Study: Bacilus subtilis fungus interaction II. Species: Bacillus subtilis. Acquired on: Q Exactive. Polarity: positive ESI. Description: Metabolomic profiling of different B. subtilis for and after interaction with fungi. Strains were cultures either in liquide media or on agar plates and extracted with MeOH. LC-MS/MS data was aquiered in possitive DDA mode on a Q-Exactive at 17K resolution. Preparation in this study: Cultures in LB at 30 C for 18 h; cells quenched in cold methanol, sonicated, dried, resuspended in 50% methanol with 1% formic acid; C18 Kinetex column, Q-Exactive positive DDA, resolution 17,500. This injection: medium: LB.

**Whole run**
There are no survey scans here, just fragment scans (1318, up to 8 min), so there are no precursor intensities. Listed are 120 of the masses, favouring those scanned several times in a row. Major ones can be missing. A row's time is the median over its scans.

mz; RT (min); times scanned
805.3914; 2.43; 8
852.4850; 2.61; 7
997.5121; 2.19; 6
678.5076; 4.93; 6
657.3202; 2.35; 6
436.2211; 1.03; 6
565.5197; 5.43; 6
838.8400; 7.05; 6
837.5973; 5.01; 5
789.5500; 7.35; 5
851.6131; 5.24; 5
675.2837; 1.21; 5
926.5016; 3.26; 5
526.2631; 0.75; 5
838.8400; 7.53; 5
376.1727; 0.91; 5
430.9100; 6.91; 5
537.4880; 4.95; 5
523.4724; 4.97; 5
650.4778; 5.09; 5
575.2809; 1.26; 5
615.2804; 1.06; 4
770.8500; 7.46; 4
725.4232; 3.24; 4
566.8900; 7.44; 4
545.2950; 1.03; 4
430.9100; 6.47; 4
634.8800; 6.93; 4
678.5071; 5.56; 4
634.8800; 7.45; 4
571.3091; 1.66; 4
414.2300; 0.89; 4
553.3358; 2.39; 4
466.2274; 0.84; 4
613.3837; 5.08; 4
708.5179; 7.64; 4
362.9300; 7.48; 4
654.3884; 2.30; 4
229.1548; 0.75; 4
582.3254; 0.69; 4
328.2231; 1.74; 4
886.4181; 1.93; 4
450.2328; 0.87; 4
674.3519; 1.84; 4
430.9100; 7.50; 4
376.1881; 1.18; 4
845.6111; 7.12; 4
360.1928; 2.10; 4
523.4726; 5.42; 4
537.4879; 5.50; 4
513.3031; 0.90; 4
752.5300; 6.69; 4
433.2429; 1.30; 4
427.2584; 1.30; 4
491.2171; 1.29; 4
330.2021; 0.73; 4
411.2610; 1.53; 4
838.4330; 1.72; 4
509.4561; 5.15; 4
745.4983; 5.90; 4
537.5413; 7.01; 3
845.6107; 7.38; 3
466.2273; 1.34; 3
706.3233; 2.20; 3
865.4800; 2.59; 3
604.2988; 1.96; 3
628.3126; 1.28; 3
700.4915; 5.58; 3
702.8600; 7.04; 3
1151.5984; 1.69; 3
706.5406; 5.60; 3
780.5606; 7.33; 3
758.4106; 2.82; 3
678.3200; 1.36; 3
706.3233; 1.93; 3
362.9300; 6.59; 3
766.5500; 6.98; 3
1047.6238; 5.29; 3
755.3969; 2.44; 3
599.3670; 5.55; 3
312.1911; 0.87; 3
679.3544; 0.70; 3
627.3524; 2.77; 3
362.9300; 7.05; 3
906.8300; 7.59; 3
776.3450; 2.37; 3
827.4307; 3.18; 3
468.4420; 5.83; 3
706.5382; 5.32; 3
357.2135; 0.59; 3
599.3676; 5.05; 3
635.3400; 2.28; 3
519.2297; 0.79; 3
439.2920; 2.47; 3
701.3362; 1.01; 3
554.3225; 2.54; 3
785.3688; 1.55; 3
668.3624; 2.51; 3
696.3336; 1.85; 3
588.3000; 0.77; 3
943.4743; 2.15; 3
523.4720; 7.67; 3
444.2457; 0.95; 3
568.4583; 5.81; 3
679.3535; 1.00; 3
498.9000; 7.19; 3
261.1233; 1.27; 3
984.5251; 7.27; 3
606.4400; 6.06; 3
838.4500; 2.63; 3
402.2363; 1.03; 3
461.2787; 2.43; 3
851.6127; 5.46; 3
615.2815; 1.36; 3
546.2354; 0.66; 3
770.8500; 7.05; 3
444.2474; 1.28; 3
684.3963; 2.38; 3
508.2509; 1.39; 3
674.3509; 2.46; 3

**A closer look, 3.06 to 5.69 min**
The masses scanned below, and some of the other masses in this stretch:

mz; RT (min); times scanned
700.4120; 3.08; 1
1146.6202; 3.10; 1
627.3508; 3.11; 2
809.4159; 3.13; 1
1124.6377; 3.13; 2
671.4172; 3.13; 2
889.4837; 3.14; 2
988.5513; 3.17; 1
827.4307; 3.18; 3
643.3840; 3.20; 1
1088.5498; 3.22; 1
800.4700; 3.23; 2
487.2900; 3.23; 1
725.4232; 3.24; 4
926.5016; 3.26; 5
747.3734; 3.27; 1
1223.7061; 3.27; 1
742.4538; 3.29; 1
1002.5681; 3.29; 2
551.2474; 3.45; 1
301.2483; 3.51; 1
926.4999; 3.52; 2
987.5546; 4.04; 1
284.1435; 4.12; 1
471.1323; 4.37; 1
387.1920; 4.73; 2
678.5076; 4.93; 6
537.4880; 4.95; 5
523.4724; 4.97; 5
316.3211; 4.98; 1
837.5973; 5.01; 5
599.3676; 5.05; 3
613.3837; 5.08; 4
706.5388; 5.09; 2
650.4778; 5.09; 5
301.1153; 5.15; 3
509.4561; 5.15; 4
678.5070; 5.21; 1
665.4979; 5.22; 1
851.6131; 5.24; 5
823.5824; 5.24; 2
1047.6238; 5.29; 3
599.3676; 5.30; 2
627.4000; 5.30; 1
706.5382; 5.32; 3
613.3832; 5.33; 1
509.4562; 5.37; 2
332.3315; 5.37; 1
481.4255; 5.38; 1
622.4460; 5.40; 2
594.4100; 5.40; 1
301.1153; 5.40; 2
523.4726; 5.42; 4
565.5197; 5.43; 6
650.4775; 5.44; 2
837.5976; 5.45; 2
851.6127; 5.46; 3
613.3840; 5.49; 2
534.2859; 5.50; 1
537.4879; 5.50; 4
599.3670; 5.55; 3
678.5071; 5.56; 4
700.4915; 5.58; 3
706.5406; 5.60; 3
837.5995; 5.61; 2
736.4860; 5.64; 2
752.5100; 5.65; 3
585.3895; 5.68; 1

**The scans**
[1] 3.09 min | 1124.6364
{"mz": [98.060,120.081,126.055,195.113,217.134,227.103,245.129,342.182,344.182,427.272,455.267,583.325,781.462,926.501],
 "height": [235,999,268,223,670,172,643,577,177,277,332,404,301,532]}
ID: Small ions: 126.055 C6H8NO2+, 120.081 C8H10N+, 98.060 C5H8NO+. Often a marker: 120.081 (phenylalanine immonium); isomers are possible.

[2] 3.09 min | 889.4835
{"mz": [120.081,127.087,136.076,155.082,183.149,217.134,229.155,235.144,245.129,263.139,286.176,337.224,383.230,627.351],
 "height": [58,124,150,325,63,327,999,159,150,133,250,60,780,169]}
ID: [M+H]+ of C46H64N8O10; a weak lead is CCC(C)C(NC(=O)C1CCCN1C(=O)CNC(=O)C1CCCN1C(=O)C(Cc1ccccc1)NC(=O)C1CCCN1C(=O)C(Cc1ccc(O)cc1)NC(=O)C(N)C(C)C)C(=O)O or something close to it. Class: Carboxylic acids and derivatives.
Fragment ions: 120.081 C8H10N+; 127.087 C6H11N2O+; 136.076 C8H10NO+; 155.082 C7H11N2O2+; 183.149 C10H19N2O+; 217.134 C13H17N2O+; 229.155 C11H21N2O3+; 235.144 C13H19N2O2+; 245.129 C14H17N2O2+; 263.139 C14H19N2O3+; 286.176 C13H24N3O4+; 627.351 C32H47N6O7+
Candidates for C46H64N8O10 [M+H]+, with the chance of each: 37% CCC(C)C(NC(=O)C1CCCN1C(=O)CNC(=O)C1CCCN1C(=O)C(Cc1ccccc1)NC(=O)C1CCCN1C(=O)C(Cc1ccc(O)cc1)NC(=O)C(N)C(C)C)C(=O)O; 3% CCC(C)C(NC(=O)C1CCCN1C(=O)CNC(=O)C1CCCN1C(=O)C(Cc1ccccc1)NC(=O)C1CCCN1C(=O)C(NC(=O)C(N)Cc1ccc(O)cc1)C(C)C)C(=O)O (in silico); 60% something else

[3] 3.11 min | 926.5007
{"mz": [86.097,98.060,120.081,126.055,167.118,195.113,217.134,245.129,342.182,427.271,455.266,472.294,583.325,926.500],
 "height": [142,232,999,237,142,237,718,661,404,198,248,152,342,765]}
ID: [M+H]+ of C45H67N9O12; a weak lead is CCC(C)C(NC(=O)C(Cc1ccccc1)NC(=O)C1CCCN1C(=O)C1CCCN1C(=O)C(N)C(C)C)C(=O)NC(CCC(N)=O)C(=O)N1CCCC1C(=O)NC(CCC(=O)O)C(=O)O or something close to it. Class: Polypeptides.
Fragment ions: 86.097 C5H12N+; 98.060 C5H8NO+; 120.081 C8H10N+; 126.055 C6H8NO2+; 167.118 C9H15N2O+; 195.113 C10H15N2O2+; 217.134 C13H17N2O+; 245.129 C14H17N2O2+; 342.182 C19H24N3O3+; 926.500 C45H68N9O12+ precursor

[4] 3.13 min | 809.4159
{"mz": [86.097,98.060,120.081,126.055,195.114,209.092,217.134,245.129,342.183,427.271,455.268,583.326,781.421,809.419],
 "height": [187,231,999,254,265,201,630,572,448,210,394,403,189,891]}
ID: Neutral losses: CO to 781.421. Small ions: 126.055 C6H8NO2+, 120.081 C8H10N+, 98.060 C5H8NO+, 86.097 C5H12N+. Often a marker: 120.081 (phenylalanine immonium), 86.097 (leucine or isoleucine immonium); isomers are possible.

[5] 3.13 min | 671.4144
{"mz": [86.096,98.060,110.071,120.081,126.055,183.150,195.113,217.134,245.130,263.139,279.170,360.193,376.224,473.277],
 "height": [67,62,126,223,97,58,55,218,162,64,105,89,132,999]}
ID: C35H55N6O7+; most likely C35H54N6O7 as [M+H]+. No structure assigned. Class: Polypeptides.
Fragment ions: 86.096 C5H12N+; 98.060 C5H8NO+; 110.071 C5H8N3+; 120.081 C8H10N+; 126.055 C6H8NO2+; 183.150 C10H19N2O+; 195.113 C10H15N2O2+; 217.134 C13H17N2O+; 245.130 C14H17N2O2+; 263.139 C14H19N2O3+; 279.170 C15H23N2O3+; 360.193 C19H26N3O4+; 376.224 C20H30N3O4+; 473.277 C25H37N4O5+
Candidates for C35H54N6O7 [M+H]+, with the chance of each: 47% CC(C)CC(NC(=O)C(Cc1ccccc1)NC(=O)C1CCCN1C(=O)C1CCCN1C(=O)C(NC(=O)C(N)C(C)C)C(C)C)C(=O)O; 3% CCC(C)C(NC(=O)C(Cc1ccccc1)NC(=O)C1CCCN1C(=O)C1CCCN1C(=O)C(NC(=O)C(N)C(C)C)C(C)C)C(=O)O (in silico); 50% something else

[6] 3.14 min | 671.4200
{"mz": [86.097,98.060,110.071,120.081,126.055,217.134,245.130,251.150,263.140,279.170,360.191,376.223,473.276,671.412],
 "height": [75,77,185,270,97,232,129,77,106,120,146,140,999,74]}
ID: Small ions: 126.055 C6H8NO2+, 120.081 C8H10N+, 110.071 C5H8N3+, 98.060 C5H8NO+, 86.097 C5H12N+. Often a marker: 120.081 (phenylalanine immonium), 110.071 (histidine immonium); isomers are possible.

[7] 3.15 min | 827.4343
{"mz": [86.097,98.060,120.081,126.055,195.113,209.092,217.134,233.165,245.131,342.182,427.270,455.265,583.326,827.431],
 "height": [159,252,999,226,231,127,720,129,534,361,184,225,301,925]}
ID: C40H59N8O11+; most likely C40H58N8O11 as [M+H]+. No structure assigned.
Fragment ions: 86.097 C5H12N+; 98.060 C5H8NO+; 120.081 C8H10N+; 126.055 C6H8NO2+; 195.113 C10H15N2O2+; 209.092 C10H13N2O3+; 217.134 C13H17N2O+; 233.165 C14H21N2O+; 342.182 C19H24N3O3+; 827.431 C40H59N8O11+ precursor

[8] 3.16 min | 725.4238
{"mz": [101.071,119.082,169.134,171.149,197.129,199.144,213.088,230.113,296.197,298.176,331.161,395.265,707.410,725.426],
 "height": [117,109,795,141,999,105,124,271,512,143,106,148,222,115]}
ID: C33H57N8O10+; most likely C33H56N8O10 as [M+H]+. No structure assigned. Class: Carboxylic acids and derivatives.
Fragment ions: 101.071 C4H9N2O+; 119.082 C4H11N2O2+; 169.134 C9H17N2O+; 171.149 C9H19N2O+; 197.129 C10H17N2O2+; 199.144 C10H19N2O2+; 213.088 C9H13N2O4+; 230.113 C9H16N3O4+; 296.197 C15H26N3O3+; 298.176 C14H24N3O4+; 331.161 C12H27O10+; 707.410 C33H55N8O9+ (loss of H2O); 725.426 C33H57N8O10+ precursor

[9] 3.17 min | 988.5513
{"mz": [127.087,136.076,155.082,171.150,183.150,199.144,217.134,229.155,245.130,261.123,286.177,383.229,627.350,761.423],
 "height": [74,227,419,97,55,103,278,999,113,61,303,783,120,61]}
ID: C51H74N9O11+; most likely C51H73N9O11 as [M+H]+. No structure assigned. This scan alone may not settle the call.
Fragment ions: 127.087 C6H11N2O+; 136.076 C8H10NO+; 155.082 C7H11N2O2+; 171.150 C9H19N2O+; 183.150 C10H19N2O+; 199.144 C10H19N2O2+; 217.134 C13H17N2O+; 229.155 C11H21N2O3+; 245.130 C14H17N2O2+; 261.123 C14H17N2O3+; 761.423 C41H57N6O8+

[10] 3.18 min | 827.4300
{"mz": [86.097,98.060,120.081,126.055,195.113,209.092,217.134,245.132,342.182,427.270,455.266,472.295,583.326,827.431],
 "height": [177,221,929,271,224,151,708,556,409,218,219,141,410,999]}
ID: C40H59N8O11+; most likely C40H58N8O11 as [M+H]+. No structure assigned.
Fragment ions: 86.097 C5H12N+; 98.060 C5H8NO+; 120.081 C8H10N+; 126.055 C6H8NO2+; 195.113 C10H15N2O2+; 209.092 C10H13N2O3+; 217.134 C13H17N2O+; 342.182 C19H24N3O3+; 827.431 C40H59N8O11+ precursor

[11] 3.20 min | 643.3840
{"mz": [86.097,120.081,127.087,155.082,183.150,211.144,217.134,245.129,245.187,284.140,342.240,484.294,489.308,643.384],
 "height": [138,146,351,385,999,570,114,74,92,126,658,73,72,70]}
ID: C33H51N6O7+; most likely C33H50N6O7 as [M+H]+. No structure assigned. Class: Polypeptides.
Fragment ions: 86.097 C5H12N+; 120.081 C8H10N+; 127.087 C6H11N2O+; 155.082 C7H11N2O2+; 183.150 C10H19N2O+; 211.144 C11H19N2O2+; 217.134 C13H17N2O+; 245.129 C14H17N2O2+; 245.187 C12H25N2O3+; 284.140 C16H18N3O2+; 342.240 C17H32N3O4+; 489.308 C26H41N4O5+; 643.384 C33H51N6O7+ precursor
Candidates for C33H50N6O7 [M+H]+, with the chance of each: 9% CCC(C)C(NC(=O)C(NC(=O)C1CCCN1C(=O)C(Cc1ccccc1)NC(=O)C1CCCN1C(=O)CN)C(C)CC)C(=O)O; 3% CCC(C)C(NC(=O)C1CCCN1C(=O)C(Cc1ccccc1)NC(=O)C1CCCN1C(=O)CN)C(=O)NC(CC(C)C)C(=O)O; 88% something else

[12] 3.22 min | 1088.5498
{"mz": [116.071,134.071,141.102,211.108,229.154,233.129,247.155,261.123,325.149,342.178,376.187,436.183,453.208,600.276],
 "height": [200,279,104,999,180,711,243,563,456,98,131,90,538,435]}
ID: Small ions: 141.102 C7H13N2O+, 134.071 C7H8N3+, 116.071 C5H10NO2+.

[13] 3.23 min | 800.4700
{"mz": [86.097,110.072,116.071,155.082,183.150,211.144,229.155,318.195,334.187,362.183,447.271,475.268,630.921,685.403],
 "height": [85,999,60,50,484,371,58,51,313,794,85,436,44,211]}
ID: C39H62N9O9+; most likely C39H61N9O9 as [M+H]+. No structure assigned.
Fragment ions: 86.097 C5H12N+; 110.072 C5H8N3+; 116.071 C5H10NO2+; 155.082 C7H11N2O2+; 183.150 C10H19N2O+; 211.144 C11H19N2O2+; 229.155 C11H21N2O3+; 475.268 C23H35N6O5+; 685.403 C34H53N8O7+

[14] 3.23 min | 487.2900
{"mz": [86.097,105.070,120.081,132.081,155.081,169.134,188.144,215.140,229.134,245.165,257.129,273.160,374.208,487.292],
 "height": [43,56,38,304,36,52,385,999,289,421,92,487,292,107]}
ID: C26H39N4O5+; most likely C26H38N4O5 as [M+H]+. No structure assigned.
Fragment ions: 86.097 C5H12N+; 105.070 C8H9+; 132.081 C9H10N+; 169.134 C9H17N2O+; 188.144 C13H18N+; 215.140 C10H19N2O3+; 229.134 C14H17N2O+; 245.165 C15H21N2O+; 257.129 C15H17N2O2+; 273.160 C16H21N2O2+; 374.208 C20H28N3O4+; 487.292 C26H39N4O5+ precursor

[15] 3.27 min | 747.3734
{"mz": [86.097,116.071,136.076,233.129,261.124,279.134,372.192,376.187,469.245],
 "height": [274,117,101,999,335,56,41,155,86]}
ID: C39H51N6O9+; most likely C39H50N6O9 as [M+H]+. No structure assigned.
Fragment ions: 86.097 C5H12N+; 116.071 C5H10NO2+; 136.076 C8H10NO+; 233.129 C13H17N2O2+; 261.124 C14H17N2O3+; 279.134 C14H19N2O4+; 372.192 C20H26N3O4+; 376.187 C19H26N3O5+

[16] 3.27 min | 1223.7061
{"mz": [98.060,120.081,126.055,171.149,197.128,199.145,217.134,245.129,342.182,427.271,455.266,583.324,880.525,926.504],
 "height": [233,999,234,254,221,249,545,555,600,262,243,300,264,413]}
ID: Ion formula probably C60H95N12O15+.
Fragment ions: 98.060 C5H8NO+; 120.081 C8H10N+; 126.055 C6H8NO2+; 171.149 C9H19N2O+; 197.128 C10H17N2O2+; 199.145 C10H19N2O2+; 217.134 C13H17N2O+; 245.129 C14H17N2O2+; 342.182 C19H24N3O3+

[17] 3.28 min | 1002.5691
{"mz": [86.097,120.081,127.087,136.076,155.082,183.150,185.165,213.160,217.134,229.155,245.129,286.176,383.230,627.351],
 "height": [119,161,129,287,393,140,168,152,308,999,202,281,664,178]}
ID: Ion formula probably C52H76N9O11+.
Fragment ions: 86.097 C5H12N+; 120.081 C8H10N+; 127.087 C6H11N2O+; 136.076 C8H10NO+; 155.082 C7H11N2O2+; 183.150 C10H19N2O+; 185.165 C10H21N2O+; 213.160 C11H21N2O2+; 217.134 C13H17N2O+; 229.155 C11H21N2O3+; 245.129 C14H17N2O2+; 286.176 C13H24N3O4+

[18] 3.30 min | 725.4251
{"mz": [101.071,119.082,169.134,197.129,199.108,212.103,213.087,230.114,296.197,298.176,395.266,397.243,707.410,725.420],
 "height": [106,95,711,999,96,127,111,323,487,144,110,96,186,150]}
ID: Ion formula C38H57N6O8+; adduct and structure open. Another ion of the same compound would help confirm this.
Fragment ions: 101.071 C4H9N2O+; 119.082 C4H11N2O2+; 169.134 C9H17N2O+; 197.129 C10H17N2O2+; 199.108 C9H15N2O3+; 212.103 C9H14N3O3+; 213.087 C9H13N2O4+; 230.114 C9H16N3O4+; 296.197 C15H26N3O3+; 725.420 C38H57N6O8+ precursor

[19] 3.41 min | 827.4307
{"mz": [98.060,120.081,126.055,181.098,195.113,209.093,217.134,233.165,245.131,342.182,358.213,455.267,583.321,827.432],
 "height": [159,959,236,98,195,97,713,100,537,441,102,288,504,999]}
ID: C40H59N8O11+; most likely C40H58N8O11 as [M+H]+. No structure assigned.
Fragment ions: 98.060 C5H8NO+; 120.081 C8H10N+; 126.055 C6H8NO2+; 181.098 C9H13N2O2+; 195.113 C10H15N2O2+; 209.093 C10H13N2O3+; 217.134 C13H17N2O+; 233.165 C14H21N2O+; 342.182 C19H24N3O3+; 358.213 C20H28N3O3+; 827.432 C40H59N8O11+ precursor

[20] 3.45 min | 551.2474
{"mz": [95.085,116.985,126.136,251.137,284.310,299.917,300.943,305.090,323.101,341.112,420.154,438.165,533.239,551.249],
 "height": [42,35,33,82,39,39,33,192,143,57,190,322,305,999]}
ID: C27H36N4NaO7+; most likely C27H36N4O7 as [M+Na]+. No structure assigned.
Fragment ions: 95.085 C7H11+; 251.137 C11H20N2NaO3+; 305.090 C16H14N2NaO3+; 323.101 C16H16N2NaO4+; 341.112 C16H18N2NaO5+; 420.154 C21H23N3NaO5+; 438.165 C21H25N3NaO6+; 533.239 C27H34N4NaO6+ (loss of H2O); 551.249 C27H36N4NaO7+ precursor

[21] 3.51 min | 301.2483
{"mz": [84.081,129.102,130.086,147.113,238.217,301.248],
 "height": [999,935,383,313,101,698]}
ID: Tentatively Lys-C10:0, CCCCCCCCCC(=O)NC(CCCCN)C(=O)O (C16H32N2O3, [M+H]+). Class: Carboxylic acids and derivatives.
Fragment ions: 84.081 C5H10N+; 129.102 C6H13N2O+; 130.086 C6H12NO2+; 147.113 C6H15N2O2+; 238.217 C15H28NO+ (loss of CH5NO2); 301.248 C16H33N2O3+ precursor
Candidates for C16H32N2O3 [M+H]+, with the chance of each: 65% Lys-C10:0, CCCCCCCCCC(=O)NC(CCCCN)C(=O)O; 35% something else

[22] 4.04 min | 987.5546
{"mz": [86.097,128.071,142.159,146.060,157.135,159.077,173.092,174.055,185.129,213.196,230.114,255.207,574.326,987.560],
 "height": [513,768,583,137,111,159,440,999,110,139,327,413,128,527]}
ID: Small ions: 173.092 C7H13N2O3+, 159.077 C6H11N2O3+, 142.159 C9H20N+, 128.071 C6H10NO2+, 86.097 C5H12N+. Often a marker: 86.097 (leucine or isoleucine immonium); isomers are possible.

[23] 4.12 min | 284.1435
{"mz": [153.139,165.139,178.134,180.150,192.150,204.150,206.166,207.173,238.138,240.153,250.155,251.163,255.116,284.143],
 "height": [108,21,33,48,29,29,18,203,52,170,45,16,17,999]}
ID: Neutral losses: H2S to 250.155, CO2 to 240.153, CH2O2 to 238.138. Formula candidates: C13H22N3O2S+ 0.53. The first would be C13H21N3O2S as [M+H]+. Under C13H22N3O2S+: assigned ions: 255.116 C12H19N2O2S+, 250.155 C13H20N3O2+, 240.153 C12H22N3S+, 238.138 C12H20N3S+, 206.166 C12H20N3+, 204.150 C12H18N3+, 192.150 C11H18N3+, 180.150 C10H18N3+, 178.134 C10H16N3+, 165.139 C10H17N2+, 153.139 C9H17N2+.

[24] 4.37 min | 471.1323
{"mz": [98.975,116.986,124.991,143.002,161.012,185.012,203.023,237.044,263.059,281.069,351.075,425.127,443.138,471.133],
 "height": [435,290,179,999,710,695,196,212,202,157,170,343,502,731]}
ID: Neutral losses: CO to 443.138, CH2O2 to 425.127.

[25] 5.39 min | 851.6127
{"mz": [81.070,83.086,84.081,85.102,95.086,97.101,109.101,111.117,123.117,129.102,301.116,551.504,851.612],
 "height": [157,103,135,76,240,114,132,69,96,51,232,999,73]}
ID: C44H88N2O11P+; most likely C44H87N2O11P as [M+H]+. No structure assigned.
Fragment ions: 81.070 C6H9+; 83.086 C6H11+; 84.081 C5H10N+; 85.102 C6H13+; 95.086 C7H11+; 97.101 C7H13+; 109.101 C8H13+; 111.117 C8H15+; 123.117 C9H15+; 129.102 C6H13N2O+; 301.116 C9H22N2O7P+; 551.504 C35H67O4+; 851.612 C44H88N2O11P+ precursor
Candidates for C44H87N2O11P [M+H]+, with the chance of each: 29% CCC(C)CCCCCCCCCCCCC(=O)OCC(COP(=O)(O)OCC(O)COC(=O)C(N)CCCCN)OC(=O)CCCCCCCCCCC(C)CC; 17% CCCCCCCCCCCCCCCC(=O)OCC(COP(=O)(O)OCC(O)COC(=O)C(N)CCCCN)OC(=O)CCCCCCCCCCCCCCC; 13% CCCCCCCCCCCCCCCCC(=O)OCC(COP(=O)(O)OCC(O)COC(=O)C(N)CCCCN)OC(=O)CCCCCCCCCCCCCC; 41% something else

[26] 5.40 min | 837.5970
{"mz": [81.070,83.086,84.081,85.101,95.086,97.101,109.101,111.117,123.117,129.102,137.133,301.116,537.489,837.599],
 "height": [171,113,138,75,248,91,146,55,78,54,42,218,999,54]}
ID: C43H86N2O11P+; most likely C43H85N2O11P as [M+H]+. No structure assigned.
Fragment ions: 81.070 C6H9+; 83.086 C6H11+; 84.081 C5H10N+; 85.101 C6H13+; 95.086 C7H11+; 97.101 C7H13+; 109.101 C8H13+; 111.117 C8H15+; 123.117 C9H15+; 129.102 C6H13N2O+; 137.133 C10H17+; 301.116 C9H22N2O7P+; 537.489 C34H65O4+; 837.599 C43H86N2O11P+ precursor
Candidates for C43H85N2O11P [M+H]+, with the chance of each: 17% CCCCCCCCCCCCCCCC(=O)OC(COC(=O)CCCCCCCCCCCCCC)COP(=O)(O)OCC(O)COC(=O)C(N)CCCCN; 6% CCCCCCCCCCCCCCCC(=O)OCC(COP(=O)(O)OCC(O)COC(=O)C(N)CCCCN)OC(=O)CCCCCCCCCCCCCC (in silico); 77% something else

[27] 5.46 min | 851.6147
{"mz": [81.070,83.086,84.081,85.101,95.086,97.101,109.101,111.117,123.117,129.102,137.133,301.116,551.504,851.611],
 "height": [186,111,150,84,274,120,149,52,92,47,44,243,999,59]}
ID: C44H88N2O11P+; most likely C44H87N2O11P as [M+H]+. No structure assigned. Class: Glycerophospholipids.
Fragment ions: 81.070 C6H9+; 83.086 C6H11+; 84.081 C5H10N+; 85.101 C6H13+; 95.086 C7H11+; 97.101 C7H13+; 109.101 C8H13+; 111.117 C8H15+; 123.117 C9H15+; 129.102 C6H13N2O+; 137.133 C10H17+; 301.116 C9H22N2O7P+; 551.504 C35H67O4+; 851.611 C44H88N2O11P+ precursor
Candidates for C44H87N2O11P [M+H]+, with the chance of each: 29% CCC(C)CCCCCCCCCCCCC(=O)OCC(COP(=O)(O)OCC(O)COC(=O)C(N)CCCCN)OC(=O)CCCCCCCCCCC(C)CC; 17% CCCCCCCCCCCCCCCC(=O)OCC(COP(=O)(O)OCC(O)COC(=O)C(N)CCCCN)OC(=O)CCCCCCCCCCCCCCC; 13% CCCCCCCCCCCCCCCCC(=O)OCC(COP(=O)(O)OCC(O)COC(=O)C(N)CCCCN)OC(=O)CCCCCCCCCCCCCC; 41% something else

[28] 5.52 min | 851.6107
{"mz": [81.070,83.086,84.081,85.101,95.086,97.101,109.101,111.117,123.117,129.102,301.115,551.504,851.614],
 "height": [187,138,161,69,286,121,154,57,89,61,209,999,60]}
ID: C44H88N2O11P+; most likely C44H87N2O11P as [M+H]+. No structure assigned. Class: Glycerophospholipids.
Fragment ions: 81.070 C6H9+; 83.086 C6H11+; 84.081 C5H10N+; 85.101 C6H13+; 95.086 C7H11+; 97.101 C7H13+; 109.101 C8H13+; 111.117 C8H15+; 123.117 C9H15+; 129.102 C6H13N2O+; 551.504 C35H67O4+; 851.614 C44H88N2O11P+ precursor
Candidates for C44H87N2O11P [M+H]+, with the chance of each: 29% CCC(C)CCCCCCCCCCCCC(=O)OCC(COP(=O)(O)OCC(O)COC(=O)C(N)CCCCN)OC(=O)CCCCCCCCCCC(C)CC; 17% CCCCCCCCCCCCCCCC(=O)OCC(COP(=O)(O)OCC(O)COC(=O)C(N)CCCCN)OC(=O)CCCCCCCCCCCCCCC; 13% CCCCCCCCCCCCCCCCC(=O)OCC(COP(=O)(O)OCC(O)COC(=O)C(N)CCCCN)OC(=O)CCCCCCCCCCCCCC; 41% something else

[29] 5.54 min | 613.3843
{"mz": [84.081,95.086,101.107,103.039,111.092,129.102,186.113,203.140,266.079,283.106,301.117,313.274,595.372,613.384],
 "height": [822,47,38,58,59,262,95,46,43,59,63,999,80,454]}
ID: Formula candidates: C35H53N2O7+ 0.72. Under C35H53N2O7+: assigned product ions: 313.274 C19H37O3+, 203.140 C9H19N2O3+, 186.113 C9H16NO3+, 129.102 C6H13N2O+, 111.092 C6H11N2+, 103.039 C4H7O3+, 95.086 C7H11+, 84.081 C5H10N+.

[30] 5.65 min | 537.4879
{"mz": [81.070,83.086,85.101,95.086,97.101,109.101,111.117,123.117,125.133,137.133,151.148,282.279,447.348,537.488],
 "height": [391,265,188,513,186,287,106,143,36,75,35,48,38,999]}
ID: Formula candidates: C34H65O4+ 0.85. Under C34H65O4+: assigned product ions: 151.148 C11H19+, 137.133 C10H17+, 125.133 C9H17+, 123.117 C9H15+, 111.117 C8H15+, 109.101 C8H13+, 97.101 C7H13+, 95.086 C7H11+, 85.101 C6H13+, 83.086 C6H11+, 81.070 C6H9+.

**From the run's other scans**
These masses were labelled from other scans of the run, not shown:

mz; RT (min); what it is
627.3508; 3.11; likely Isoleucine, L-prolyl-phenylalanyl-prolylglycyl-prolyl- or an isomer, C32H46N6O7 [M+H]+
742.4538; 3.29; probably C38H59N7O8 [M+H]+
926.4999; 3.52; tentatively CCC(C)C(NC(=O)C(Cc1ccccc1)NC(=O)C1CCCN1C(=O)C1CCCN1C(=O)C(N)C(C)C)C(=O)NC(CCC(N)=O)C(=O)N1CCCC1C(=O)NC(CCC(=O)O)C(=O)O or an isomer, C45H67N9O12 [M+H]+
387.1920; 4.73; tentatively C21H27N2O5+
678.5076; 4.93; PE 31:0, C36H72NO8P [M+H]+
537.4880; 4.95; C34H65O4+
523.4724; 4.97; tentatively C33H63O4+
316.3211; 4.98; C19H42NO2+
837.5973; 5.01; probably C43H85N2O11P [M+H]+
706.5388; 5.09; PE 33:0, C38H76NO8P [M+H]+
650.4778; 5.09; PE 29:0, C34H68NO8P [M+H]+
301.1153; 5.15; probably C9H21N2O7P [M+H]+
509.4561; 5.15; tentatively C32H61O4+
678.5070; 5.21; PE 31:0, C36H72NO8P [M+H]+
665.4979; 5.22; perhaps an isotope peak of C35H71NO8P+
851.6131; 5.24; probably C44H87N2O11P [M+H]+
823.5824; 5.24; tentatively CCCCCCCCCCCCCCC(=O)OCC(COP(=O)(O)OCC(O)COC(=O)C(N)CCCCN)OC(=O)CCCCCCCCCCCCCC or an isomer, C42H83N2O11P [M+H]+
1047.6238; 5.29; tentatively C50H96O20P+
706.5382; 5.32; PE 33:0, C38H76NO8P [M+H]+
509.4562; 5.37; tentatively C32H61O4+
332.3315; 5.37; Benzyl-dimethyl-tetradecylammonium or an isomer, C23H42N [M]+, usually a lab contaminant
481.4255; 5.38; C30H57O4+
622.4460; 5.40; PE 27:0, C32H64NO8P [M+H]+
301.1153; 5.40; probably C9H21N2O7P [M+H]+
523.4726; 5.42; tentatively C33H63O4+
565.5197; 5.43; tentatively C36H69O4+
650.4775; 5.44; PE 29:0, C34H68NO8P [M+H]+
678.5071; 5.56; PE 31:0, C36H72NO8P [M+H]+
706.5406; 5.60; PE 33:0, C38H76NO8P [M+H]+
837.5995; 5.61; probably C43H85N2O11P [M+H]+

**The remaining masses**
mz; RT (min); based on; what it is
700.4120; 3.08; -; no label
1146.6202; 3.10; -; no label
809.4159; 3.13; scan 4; no label
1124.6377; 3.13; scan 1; no label
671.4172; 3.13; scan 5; probably C35H54N6O7 [M+H]+
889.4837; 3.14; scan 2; tentatively CCC(C)C(NC(=O)C1CCCN1C(=O)CNC(=O)C1CCCN1C(=O)C(Cc1ccccc1)NC(=O)C1CCCN1C(=O)C(Cc1ccc(O)cc1)NC(=O)C(N)C(C)C)C(=O)O or an isomer, C46H64N8O10 [M+H]+
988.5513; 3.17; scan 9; probably C51H73N9O11 [M+H]+
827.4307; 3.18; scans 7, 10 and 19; probably C40H58N8O11 [M+H]+
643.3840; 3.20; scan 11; probably C33H50N6O7 [M+H]+
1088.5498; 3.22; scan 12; no label
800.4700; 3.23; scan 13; probably C39H61N9O9 [M+H]+
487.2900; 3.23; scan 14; probably C26H38N4O5 [M+H]+
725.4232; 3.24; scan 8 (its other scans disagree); probably C33H56N8O10 [M+H]+
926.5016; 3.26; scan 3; tentatively CCC(C)C(NC(=O)C(Cc1ccccc1)NC(=O)C1CCCN1C(=O)C1CCCN1C(=O)C(N)C(C)C)C(=O)NC(CCC(N)=O)C(=O)N1CCCC1C(=O)NC(CCC(=O)O)C(=O)O or an isomer, C45H67N9O12 [M+H]+
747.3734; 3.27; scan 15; probably C39H50N6O9 [M+H]+
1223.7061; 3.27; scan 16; tentatively C60H95N12O15+
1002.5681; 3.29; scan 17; tentatively C52H76N9O11+
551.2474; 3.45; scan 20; probably C27H36N4O7 [M+Na]+
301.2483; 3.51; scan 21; tentatively Lys-C10:0, C16H32N2O3 [M+H]+
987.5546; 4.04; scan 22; no label
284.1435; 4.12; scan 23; no label
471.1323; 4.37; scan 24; no label
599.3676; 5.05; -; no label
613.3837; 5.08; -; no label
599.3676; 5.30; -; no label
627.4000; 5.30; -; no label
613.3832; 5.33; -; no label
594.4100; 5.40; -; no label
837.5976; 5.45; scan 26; probably C43H85N2O11P [M+H]+
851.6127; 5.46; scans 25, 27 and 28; probably C44H87N2O11P [M+H]+
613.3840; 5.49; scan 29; no label
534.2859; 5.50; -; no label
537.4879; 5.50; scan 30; no label
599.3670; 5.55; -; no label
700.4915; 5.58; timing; probably [M+Na]+ of the molecule that gives 678.5071 (PE 31:0)
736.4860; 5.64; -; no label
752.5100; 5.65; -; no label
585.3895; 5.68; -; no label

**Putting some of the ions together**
- At 5.56 min, 2 masses probably come from one molecule, PE 31:0 (C36H72NO8P): 678.5071 [M+H]+ and 700.4915 [M+Na]+.